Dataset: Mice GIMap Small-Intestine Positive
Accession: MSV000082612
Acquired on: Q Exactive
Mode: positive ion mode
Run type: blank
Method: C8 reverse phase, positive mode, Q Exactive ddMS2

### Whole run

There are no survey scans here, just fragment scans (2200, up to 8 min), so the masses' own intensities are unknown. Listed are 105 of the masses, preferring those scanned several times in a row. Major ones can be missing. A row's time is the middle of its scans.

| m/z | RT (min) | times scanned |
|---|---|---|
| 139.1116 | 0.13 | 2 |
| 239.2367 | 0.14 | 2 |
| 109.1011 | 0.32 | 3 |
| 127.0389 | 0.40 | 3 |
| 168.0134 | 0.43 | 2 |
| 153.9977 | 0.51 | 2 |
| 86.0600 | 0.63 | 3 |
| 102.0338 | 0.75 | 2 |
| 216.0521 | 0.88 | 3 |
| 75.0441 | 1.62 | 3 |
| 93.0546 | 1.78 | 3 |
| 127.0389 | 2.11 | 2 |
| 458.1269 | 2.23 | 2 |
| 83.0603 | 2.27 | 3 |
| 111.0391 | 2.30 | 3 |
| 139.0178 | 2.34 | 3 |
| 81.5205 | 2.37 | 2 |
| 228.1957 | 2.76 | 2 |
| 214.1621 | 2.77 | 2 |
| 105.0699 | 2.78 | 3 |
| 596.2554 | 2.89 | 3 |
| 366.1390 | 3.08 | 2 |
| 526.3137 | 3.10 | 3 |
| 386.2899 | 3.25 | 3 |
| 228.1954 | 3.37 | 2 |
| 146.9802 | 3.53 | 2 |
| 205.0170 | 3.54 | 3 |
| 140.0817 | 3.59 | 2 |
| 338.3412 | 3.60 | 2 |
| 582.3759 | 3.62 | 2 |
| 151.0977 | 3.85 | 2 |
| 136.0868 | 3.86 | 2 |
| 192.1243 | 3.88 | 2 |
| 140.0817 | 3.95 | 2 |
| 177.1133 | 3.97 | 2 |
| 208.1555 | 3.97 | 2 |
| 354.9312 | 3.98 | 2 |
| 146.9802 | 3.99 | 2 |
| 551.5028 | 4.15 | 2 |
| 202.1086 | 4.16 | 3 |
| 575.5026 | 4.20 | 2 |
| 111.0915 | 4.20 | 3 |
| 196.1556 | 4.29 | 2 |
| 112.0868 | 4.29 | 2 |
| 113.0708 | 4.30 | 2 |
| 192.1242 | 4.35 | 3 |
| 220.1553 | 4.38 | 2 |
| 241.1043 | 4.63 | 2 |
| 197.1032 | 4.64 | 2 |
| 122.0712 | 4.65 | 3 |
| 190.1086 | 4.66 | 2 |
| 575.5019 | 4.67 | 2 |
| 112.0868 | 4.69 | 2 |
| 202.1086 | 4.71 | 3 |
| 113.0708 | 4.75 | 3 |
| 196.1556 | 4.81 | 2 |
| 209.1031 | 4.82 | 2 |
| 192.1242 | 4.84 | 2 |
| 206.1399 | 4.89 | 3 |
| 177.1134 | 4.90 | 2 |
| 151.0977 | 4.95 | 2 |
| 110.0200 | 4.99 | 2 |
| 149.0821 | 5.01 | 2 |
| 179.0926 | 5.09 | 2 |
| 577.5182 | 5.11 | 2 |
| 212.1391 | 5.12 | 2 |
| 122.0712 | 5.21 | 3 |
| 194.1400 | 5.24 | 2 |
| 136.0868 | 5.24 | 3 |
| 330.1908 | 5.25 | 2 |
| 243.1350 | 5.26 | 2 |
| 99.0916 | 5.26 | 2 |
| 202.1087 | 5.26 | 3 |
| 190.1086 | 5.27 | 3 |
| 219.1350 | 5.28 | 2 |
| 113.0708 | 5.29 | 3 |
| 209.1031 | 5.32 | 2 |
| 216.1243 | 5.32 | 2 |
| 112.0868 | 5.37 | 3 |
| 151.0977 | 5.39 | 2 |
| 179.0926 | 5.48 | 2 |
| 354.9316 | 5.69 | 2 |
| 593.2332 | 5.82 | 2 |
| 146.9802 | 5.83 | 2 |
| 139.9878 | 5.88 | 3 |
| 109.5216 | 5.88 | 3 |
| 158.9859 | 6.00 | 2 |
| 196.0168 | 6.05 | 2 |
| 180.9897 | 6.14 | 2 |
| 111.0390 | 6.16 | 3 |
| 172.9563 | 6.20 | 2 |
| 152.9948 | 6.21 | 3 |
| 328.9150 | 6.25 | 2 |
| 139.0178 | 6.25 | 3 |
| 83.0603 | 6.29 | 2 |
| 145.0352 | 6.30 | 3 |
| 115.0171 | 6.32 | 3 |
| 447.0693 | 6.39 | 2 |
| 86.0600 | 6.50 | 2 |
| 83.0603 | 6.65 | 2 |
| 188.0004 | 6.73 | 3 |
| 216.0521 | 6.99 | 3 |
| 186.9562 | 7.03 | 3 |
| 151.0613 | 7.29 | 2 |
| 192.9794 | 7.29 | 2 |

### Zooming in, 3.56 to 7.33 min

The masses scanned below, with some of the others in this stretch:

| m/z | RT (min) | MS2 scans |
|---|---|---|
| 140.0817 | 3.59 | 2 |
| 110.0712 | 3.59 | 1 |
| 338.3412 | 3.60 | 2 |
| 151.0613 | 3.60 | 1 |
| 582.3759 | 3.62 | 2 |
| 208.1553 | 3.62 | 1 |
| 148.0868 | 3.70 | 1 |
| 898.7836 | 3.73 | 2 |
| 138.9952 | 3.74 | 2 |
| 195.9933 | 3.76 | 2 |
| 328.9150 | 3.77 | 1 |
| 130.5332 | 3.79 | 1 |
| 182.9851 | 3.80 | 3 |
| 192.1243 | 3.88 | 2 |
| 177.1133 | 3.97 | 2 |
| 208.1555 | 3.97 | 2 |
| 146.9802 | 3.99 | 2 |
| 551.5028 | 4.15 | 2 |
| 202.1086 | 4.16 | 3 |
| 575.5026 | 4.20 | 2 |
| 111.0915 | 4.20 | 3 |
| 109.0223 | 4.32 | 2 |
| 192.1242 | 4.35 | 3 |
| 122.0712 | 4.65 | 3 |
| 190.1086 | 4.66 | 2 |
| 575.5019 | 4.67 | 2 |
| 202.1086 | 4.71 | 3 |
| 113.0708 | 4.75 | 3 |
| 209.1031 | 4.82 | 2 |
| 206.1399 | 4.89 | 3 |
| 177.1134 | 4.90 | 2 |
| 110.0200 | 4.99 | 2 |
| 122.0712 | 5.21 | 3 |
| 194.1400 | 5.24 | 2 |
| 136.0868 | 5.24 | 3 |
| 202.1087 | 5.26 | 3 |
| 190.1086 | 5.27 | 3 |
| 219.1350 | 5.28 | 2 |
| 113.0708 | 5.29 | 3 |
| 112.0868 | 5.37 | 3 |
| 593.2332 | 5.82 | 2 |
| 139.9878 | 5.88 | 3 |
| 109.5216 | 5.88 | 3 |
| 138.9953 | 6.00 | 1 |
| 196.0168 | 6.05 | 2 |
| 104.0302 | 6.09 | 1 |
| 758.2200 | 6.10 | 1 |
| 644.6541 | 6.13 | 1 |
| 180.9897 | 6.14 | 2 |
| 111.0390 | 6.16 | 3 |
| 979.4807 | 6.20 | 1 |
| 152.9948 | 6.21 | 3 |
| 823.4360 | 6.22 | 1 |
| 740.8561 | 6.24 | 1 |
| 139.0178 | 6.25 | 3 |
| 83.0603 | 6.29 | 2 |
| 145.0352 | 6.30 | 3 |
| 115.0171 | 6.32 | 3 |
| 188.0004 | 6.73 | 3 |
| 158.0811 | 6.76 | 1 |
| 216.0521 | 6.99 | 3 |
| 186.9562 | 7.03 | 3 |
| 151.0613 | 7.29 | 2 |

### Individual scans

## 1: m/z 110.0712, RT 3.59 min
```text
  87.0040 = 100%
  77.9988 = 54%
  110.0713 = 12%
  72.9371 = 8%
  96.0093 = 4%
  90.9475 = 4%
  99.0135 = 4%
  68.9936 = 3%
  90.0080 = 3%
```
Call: Ion formula C5H8N3+; adduct and structure open. A better scan would help confirm this. Some main peaks are unassigned, so the spectrum may be mixed.

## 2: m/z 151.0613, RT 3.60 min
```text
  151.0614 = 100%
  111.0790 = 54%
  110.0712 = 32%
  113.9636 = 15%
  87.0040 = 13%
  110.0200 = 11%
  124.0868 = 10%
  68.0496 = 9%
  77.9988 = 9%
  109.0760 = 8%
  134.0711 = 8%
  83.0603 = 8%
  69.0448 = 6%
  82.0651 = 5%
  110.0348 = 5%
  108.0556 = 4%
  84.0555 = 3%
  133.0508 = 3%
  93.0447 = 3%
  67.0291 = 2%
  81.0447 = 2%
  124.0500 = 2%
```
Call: Ion formula probably C6H7N4O+.

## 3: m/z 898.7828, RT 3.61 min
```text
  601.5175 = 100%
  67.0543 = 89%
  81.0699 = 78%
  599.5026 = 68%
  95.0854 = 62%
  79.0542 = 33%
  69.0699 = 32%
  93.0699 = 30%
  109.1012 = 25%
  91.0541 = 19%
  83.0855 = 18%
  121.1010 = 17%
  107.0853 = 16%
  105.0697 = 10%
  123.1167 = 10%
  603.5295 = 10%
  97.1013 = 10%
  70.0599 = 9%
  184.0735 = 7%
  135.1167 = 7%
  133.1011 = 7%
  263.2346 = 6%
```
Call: Lipid: TG 54:5 (C57H100O6, [M+NH4]+).
Peak formulas, by exact mass: 601.5175 C39H69O4+; 599.5026 C39H67O4+; 135.1167 C10H15+; 133.1011 C10H13+; 123.1167 C9H15+; 121.1010 C9H13+; 109.1012 C8H13+; 107.0853 C8H11+; 105.0697 C8H9+; 97.1013 C7H13+; 95.0854 C7H11+; 93.0699 C7H9+; 91.0541 C7H7+; 83.0855 C6H11+; 81.0699 C6H9+; 79.0542 C6H7+; 69.0699 C5H9+; 67.0543 C5H7+

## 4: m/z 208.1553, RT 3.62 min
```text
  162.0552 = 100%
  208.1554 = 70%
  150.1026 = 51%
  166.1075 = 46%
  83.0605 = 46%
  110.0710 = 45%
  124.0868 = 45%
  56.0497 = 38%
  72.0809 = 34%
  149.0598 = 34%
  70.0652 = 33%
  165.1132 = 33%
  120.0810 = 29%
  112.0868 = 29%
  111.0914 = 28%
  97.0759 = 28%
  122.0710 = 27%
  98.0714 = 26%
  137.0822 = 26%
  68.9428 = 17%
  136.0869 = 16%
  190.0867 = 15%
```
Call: Ion formula C10H18N5+; adduct and structure open. Confidence 0.93.
Peak formulas, by exact mass: 208.1554 C10H18N5+ precursor; 165.1132 C8H13N4+ loss of C2H5N; 150.1026 C8H12N3+ loss of C2H6N2; 137.0822 C6H9N4+ loss of C4H9N; 136.0869 C7H10N3+ loss of C3H8N2; 124.0868 C6H10N3+ loss of C4H8N2; 122.0710 C6H8N3+ loss of C4H10N2; 120.0810 C8H10N+ loss of C2H8N4; 112.0868 C5H10N3+ loss of C5H8N2; 111.0914 C6H11N2+ loss of C4H7N3; 110.0710 C5H8N3+ loss of C5H10N2; 98.0714 C4H8N3+; 97.0759 C5H9N2+; 83.0605 C4H7N2+; 72.0809 C4H10N+; 70.0652 C4H8N+; 56.0497 C3H6N+

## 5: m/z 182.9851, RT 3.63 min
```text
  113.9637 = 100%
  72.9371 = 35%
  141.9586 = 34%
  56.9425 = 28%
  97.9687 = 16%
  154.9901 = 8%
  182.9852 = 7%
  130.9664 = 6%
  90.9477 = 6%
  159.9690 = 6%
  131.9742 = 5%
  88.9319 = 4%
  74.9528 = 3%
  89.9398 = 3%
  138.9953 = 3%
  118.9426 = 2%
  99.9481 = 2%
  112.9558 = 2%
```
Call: Likely inorganic or metal-containing ion. Confidence 0.80.

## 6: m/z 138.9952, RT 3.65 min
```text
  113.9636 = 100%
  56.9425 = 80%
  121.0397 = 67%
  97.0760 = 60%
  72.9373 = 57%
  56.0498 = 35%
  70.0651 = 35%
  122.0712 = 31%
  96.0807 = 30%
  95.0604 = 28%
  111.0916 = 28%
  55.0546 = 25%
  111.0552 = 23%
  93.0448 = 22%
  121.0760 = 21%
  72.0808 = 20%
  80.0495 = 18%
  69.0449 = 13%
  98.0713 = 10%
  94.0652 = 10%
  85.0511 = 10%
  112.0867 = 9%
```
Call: No confident formula. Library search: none.

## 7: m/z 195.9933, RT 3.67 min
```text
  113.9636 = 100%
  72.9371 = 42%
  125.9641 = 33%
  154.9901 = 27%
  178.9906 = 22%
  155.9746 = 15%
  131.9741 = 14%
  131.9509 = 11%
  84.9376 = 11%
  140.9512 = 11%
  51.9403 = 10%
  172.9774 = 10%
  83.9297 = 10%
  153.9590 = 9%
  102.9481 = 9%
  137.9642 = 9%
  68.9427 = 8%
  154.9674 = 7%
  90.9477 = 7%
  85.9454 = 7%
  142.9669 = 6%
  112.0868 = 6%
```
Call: Likely inorganic or metal-containing ion. Confidence 0.80.

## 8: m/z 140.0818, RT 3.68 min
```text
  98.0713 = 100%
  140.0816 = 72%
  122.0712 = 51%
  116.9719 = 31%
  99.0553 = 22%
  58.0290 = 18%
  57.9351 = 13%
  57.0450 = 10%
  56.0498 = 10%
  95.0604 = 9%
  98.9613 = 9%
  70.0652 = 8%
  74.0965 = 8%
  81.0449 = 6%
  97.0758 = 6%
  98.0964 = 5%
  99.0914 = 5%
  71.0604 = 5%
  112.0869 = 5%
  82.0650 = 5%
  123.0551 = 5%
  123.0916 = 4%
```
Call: C6H10N3O+; most likely C6H9N3O as [M+H]+. No structure assigned. Confidence 0.84.
Peak formulas, by exact mass: 140.0816 C6H10N3O+ precursor; 123.0551 C6H7N2O+ loss of NH3; 122.0712 C6H8N3+ loss of H2O; 112.0869 C5H10N3+ loss of CO; 99.0553 C4H7N2O+ loss of C2H3N; 98.0713 C4H8N3+ loss of C2H2O; 97.0758 C5H9N2+ loss of HNCO; 95.0604 C5H7N2+ loss of CH3NO; 82.0650 C5H8N+ loss of CH2N2O; 81.0449 C4H5N2+ loss of C2H5NO; 71.0604 C3H7N2+ loss of C3H3NO; 70.0652 C4H8N+ loss of C2H2N2O; 58.0290 C2H4NO+ loss of C4H6N2; 57.0450 C2H5N2+ loss of C4H5NO; 56.0498 C3H6N+ loss of C3H4N2O

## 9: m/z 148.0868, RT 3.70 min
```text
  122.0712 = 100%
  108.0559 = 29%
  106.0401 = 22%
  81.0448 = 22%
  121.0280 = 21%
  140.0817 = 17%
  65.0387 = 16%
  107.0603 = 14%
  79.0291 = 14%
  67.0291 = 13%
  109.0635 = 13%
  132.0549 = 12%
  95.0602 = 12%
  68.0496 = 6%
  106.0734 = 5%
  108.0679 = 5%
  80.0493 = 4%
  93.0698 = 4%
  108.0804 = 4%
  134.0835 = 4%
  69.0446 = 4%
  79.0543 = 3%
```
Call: Ion formula probably C8H10N3+. Confidence 0.61.
Peak formulas, by exact mass: 132.0549 C7H6N3+ loss of CH4; 122.0712 C6H8N3+ loss of C2H2; 109.0635 C5H7N3+•; 108.0559 C5H6N3+ loss of C3H4; 107.0603 C6H7N2+ loss of C2H3N; 106.0401 C5H4N3+ loss of C3H6; 95.0602 C5H7N2+ loss of C3H3N; 81.0448 C4H5N2+ loss of C4H5N; 80.0493 C5H6N+ loss of C3H4N2; 79.0291 C4H3N2+ loss of C4H7N; 68.0496 C4H6N+ loss of C4H4N2; 67.0291 C3H3N2+ loss of C5H7N; 65.0387 C5H5+ loss of C3H5N3

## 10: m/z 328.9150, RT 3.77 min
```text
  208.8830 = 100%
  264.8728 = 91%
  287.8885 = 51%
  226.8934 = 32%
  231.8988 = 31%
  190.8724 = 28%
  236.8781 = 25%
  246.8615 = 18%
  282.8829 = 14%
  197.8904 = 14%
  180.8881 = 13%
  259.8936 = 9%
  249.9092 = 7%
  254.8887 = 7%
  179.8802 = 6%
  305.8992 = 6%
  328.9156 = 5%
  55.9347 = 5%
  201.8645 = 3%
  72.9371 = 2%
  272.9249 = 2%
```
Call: Likely inorganic or metal-containing ion. Confidence 0.80.

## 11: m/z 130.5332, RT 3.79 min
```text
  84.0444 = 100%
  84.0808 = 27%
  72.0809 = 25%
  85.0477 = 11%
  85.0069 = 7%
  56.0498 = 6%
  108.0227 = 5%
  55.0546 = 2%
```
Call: No confident formula. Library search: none.

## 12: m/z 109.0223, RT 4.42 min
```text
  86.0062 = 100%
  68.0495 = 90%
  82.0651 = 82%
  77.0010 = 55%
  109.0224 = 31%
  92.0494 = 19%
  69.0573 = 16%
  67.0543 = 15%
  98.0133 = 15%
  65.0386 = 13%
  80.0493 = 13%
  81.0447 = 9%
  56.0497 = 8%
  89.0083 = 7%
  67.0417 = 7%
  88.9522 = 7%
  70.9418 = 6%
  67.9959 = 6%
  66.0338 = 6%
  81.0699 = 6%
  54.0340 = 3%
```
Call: No confident formula. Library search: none.

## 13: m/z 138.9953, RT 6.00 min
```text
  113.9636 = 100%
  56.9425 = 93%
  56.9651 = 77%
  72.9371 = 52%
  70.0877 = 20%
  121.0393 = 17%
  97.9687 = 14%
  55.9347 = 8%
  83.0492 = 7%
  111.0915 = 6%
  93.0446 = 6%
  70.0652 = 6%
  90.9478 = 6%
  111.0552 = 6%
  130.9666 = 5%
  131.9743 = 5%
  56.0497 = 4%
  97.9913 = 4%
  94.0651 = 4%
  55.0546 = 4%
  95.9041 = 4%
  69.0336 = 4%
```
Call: Likely inorganic or metal-containing ion. Confidence 0.80.

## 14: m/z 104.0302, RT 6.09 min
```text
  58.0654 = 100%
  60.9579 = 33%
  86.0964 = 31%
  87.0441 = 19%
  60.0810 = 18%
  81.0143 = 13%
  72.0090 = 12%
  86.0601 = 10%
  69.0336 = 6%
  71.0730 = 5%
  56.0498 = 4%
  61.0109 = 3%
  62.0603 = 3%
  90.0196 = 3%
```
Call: No confident formula. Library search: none.

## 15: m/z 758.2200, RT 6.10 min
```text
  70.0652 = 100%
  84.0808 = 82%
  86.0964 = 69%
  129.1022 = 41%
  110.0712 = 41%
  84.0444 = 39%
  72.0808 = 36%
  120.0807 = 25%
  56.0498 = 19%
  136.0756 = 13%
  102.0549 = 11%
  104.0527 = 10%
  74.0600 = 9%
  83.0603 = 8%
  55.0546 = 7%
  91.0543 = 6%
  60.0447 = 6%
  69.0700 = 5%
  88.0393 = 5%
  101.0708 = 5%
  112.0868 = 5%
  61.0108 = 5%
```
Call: Fragments with one fitting formula: 136.0756 C8H10NO+, 129.1022 C6H13N2O+, 120.0807 C8H10N+, 112.0868 C5H10N3+, 110.0712 C5H8N3+, 102.0549 C4H8NO2+, 101.0708 C4H9N2O+, 91.0543 C7H7+, 88.0393 C3H6NO2+, 86.0964 C5H12N+, 84.0808 C5H10N+, 84.0444 C4H6NO+, 83.0603 C4H7N2+, 74.0600 C3H8NO+, 72.0808 C4H10N+, 70.0652 C4H8N+, 69.0700 C5H9+, 60.0447 C2H6NO+, 56.0498 C3H6N+, 55.0546 C4H7+. No confident formula. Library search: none.

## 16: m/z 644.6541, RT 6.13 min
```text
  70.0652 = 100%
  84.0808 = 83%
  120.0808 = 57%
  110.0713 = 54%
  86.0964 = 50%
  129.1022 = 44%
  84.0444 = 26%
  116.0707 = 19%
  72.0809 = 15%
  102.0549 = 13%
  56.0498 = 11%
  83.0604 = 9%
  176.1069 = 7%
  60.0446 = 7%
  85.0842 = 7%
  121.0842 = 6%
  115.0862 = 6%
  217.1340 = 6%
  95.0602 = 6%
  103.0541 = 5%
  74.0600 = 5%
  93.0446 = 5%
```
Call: Fragments with one fitting formula: 129.1022 C6H13N2O+, 120.0808 C8H10N+, 116.0707 C5H10NO2+, 115.0862 C5H11N2O+, 110.0713 C5H8N3+, 103.0541 C8H7+, 102.0549 C4H8NO2+, 95.0602 C5H7N2+, 93.0446 C5H5N2+, 86.0964 C5H12N+, 84.0808 C5H10N+, 84.0444 C4H6NO+, 83.0604 C4H7N2+, 74.0600 C3H8NO+, 72.0809 C4H10N+, 70.0652 C4H8N+, 60.0446 C2H6NO+, 56.0498 C3H6N+. No confident formula. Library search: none.

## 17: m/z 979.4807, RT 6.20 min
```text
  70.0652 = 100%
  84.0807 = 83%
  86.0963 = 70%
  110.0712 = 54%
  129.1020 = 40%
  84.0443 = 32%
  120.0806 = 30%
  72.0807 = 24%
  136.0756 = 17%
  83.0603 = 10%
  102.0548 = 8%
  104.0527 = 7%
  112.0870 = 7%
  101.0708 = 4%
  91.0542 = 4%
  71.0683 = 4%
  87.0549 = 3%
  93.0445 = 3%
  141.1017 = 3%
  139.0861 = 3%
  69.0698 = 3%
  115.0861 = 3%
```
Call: Fragments with one fitting formula: 136.0756 C8H10NO+, 129.1020 C6H13N2O+, 120.0806 C8H10N+, 112.0870 C5H10N3+, 110.0712 C5H8N3+, 102.0548 C4H8NO2+, 86.0963 C5H12N+, 84.0807 C5H10N+, 84.0443 C4H6NO+, 83.0603 C4H7N2+, 72.0807 C4H10N+, 70.0652 C4H8N+. No confident formula. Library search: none.

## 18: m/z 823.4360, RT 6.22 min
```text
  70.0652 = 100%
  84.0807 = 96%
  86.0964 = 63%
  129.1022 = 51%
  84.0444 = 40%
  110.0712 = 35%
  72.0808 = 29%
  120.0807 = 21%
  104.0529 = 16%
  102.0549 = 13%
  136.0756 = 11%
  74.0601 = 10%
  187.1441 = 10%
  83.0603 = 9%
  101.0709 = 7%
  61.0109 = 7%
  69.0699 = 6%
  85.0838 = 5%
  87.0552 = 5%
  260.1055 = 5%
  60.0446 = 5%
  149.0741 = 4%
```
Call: Ion formula probably C41H59N8O10+. This spectrum alone may not be enough to confirm it. Confidence 0.55.
Peak formulas, by exact mass: 187.1441 C9H19N2O2+; 136.0756 C8H10NO+; 129.1022 C6H13N2O+; 120.0807 C8H10N+; 110.0712 C5H8N3+; 102.0549 C4H8NO2+; 101.0709 C4H9N2O+; 87.0552 C3H7N2O+; 86.0964 C5H12N+; 84.0807 C5H10N+; 84.0444 C4H6NO+; 83.0603 C4H7N2+; 74.0601 C3H8NO+; 72.0808 C4H10N+; 70.0652 C4H8N+; 69.0699 C5H9+; 60.0446 C2H6NO+

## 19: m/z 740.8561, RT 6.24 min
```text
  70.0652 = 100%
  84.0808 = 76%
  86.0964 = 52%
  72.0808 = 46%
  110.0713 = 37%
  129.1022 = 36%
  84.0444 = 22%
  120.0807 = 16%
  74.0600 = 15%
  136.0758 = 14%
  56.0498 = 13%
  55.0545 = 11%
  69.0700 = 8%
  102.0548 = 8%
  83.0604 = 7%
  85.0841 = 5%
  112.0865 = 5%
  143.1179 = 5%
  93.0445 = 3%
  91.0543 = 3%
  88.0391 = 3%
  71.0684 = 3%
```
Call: Fragments with one fitting formula: 136.0758 C8H10NO+, 129.1022 C6H13N2O+, 120.0807 C8H10N+, 112.0865 C5H10N3+, 110.0713 C5H8N3+, 102.0548 C4H8NO2+, 86.0964 C5H12N+, 84.0808 C5H10N+, 84.0444 C4H6NO+, 83.0604 C4H7N2+, 74.0600 C3H8NO+, 72.0808 C4H10N+, 70.0652 C4H8N+, 69.0700 C5H9+, 56.0498 C3H6N+, 55.0545 C4H7+. No confident formula. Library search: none.

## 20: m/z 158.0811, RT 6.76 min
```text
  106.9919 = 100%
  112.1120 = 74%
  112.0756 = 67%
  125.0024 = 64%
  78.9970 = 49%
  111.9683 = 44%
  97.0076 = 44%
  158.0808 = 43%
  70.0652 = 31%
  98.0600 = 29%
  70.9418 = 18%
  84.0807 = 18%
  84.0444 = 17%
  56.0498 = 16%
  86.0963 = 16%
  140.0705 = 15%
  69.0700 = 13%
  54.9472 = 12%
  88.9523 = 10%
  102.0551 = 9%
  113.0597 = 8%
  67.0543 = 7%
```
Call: Ion formula C7H12NO3+; adduct and structure open. Some main peaks are unassigned, so the spectrum may be mixed.

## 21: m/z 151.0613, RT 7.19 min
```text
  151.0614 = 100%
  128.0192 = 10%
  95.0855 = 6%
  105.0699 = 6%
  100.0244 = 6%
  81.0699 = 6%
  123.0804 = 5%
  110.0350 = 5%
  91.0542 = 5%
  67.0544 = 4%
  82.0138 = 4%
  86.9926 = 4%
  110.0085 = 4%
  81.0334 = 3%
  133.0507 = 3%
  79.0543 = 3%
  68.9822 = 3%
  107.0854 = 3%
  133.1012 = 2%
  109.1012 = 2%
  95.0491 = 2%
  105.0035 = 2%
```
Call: Ion formula C6H7N4O+; adduct and structure open.

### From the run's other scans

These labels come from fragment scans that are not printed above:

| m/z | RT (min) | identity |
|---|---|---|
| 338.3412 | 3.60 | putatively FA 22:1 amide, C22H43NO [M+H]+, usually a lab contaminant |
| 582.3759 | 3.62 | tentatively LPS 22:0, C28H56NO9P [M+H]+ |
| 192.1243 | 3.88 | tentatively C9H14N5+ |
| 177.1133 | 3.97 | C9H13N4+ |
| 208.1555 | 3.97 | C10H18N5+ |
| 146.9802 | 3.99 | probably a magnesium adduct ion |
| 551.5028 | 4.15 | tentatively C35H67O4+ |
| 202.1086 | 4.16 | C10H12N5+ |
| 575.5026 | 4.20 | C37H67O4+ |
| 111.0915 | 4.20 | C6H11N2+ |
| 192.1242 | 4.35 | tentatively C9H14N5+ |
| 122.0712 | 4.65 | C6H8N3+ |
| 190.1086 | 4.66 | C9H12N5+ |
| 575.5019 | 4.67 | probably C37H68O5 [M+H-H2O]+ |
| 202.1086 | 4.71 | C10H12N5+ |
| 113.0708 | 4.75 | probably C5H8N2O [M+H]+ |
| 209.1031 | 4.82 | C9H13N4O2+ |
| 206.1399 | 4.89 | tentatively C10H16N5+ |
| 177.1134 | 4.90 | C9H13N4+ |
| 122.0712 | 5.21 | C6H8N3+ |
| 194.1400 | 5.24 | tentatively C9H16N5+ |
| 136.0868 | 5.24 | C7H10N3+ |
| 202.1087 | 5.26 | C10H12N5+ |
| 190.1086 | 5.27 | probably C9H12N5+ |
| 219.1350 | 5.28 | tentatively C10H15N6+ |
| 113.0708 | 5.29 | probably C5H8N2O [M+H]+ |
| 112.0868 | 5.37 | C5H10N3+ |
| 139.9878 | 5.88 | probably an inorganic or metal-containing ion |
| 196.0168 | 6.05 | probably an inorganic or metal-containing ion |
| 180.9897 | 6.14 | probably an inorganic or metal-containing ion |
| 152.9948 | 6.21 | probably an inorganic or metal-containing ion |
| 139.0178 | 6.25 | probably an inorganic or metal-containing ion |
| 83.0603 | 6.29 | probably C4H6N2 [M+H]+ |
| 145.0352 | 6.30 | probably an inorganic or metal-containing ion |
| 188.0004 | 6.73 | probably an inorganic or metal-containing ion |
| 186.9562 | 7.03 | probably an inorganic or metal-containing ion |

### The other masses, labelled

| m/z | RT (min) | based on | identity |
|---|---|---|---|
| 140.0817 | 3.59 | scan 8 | probably C6H9N3O [M+H]+ |
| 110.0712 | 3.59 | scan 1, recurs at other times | probably C5H8N3+ (the spectrum may be mixed) (perhaps background, or a peak's tail) |
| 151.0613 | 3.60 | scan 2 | tentatively C6H7N4O+ |
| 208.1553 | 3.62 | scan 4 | C10H18N5+ |
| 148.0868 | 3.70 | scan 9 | tentatively C8H10N3+ |
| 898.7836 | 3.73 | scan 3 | TG 54:5, C57H100O6 [M+NH4]+ |
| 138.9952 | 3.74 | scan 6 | unknown |
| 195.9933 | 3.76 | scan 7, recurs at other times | probably an inorganic or metal-containing ion (perhaps background, or a peak's tail) |
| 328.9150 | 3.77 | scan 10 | probably an inorganic or metal-containing ion |
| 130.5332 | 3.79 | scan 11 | unknown |
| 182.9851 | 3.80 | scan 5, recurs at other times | probably an inorganic or metal-containing ion (perhaps background, or a peak's tail) |
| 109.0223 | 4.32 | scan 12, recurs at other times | unknown (perhaps background, or a peak's tail) |
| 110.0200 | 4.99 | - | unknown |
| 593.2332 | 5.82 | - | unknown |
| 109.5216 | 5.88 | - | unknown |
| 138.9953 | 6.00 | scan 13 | probably an inorganic or metal-containing ion |
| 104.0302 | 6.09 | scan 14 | unknown |
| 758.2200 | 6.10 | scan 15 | unknown |
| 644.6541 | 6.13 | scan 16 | unknown |
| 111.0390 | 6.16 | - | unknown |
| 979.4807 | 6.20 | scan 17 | unknown |
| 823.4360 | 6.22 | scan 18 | tentatively C41H59N8O10+ |
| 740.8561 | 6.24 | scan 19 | unknown |
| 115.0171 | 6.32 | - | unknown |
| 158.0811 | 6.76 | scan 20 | probably C7H12NO3+ (the spectrum may be mixed) |
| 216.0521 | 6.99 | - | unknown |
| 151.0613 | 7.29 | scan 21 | probably C6H7N4O+ |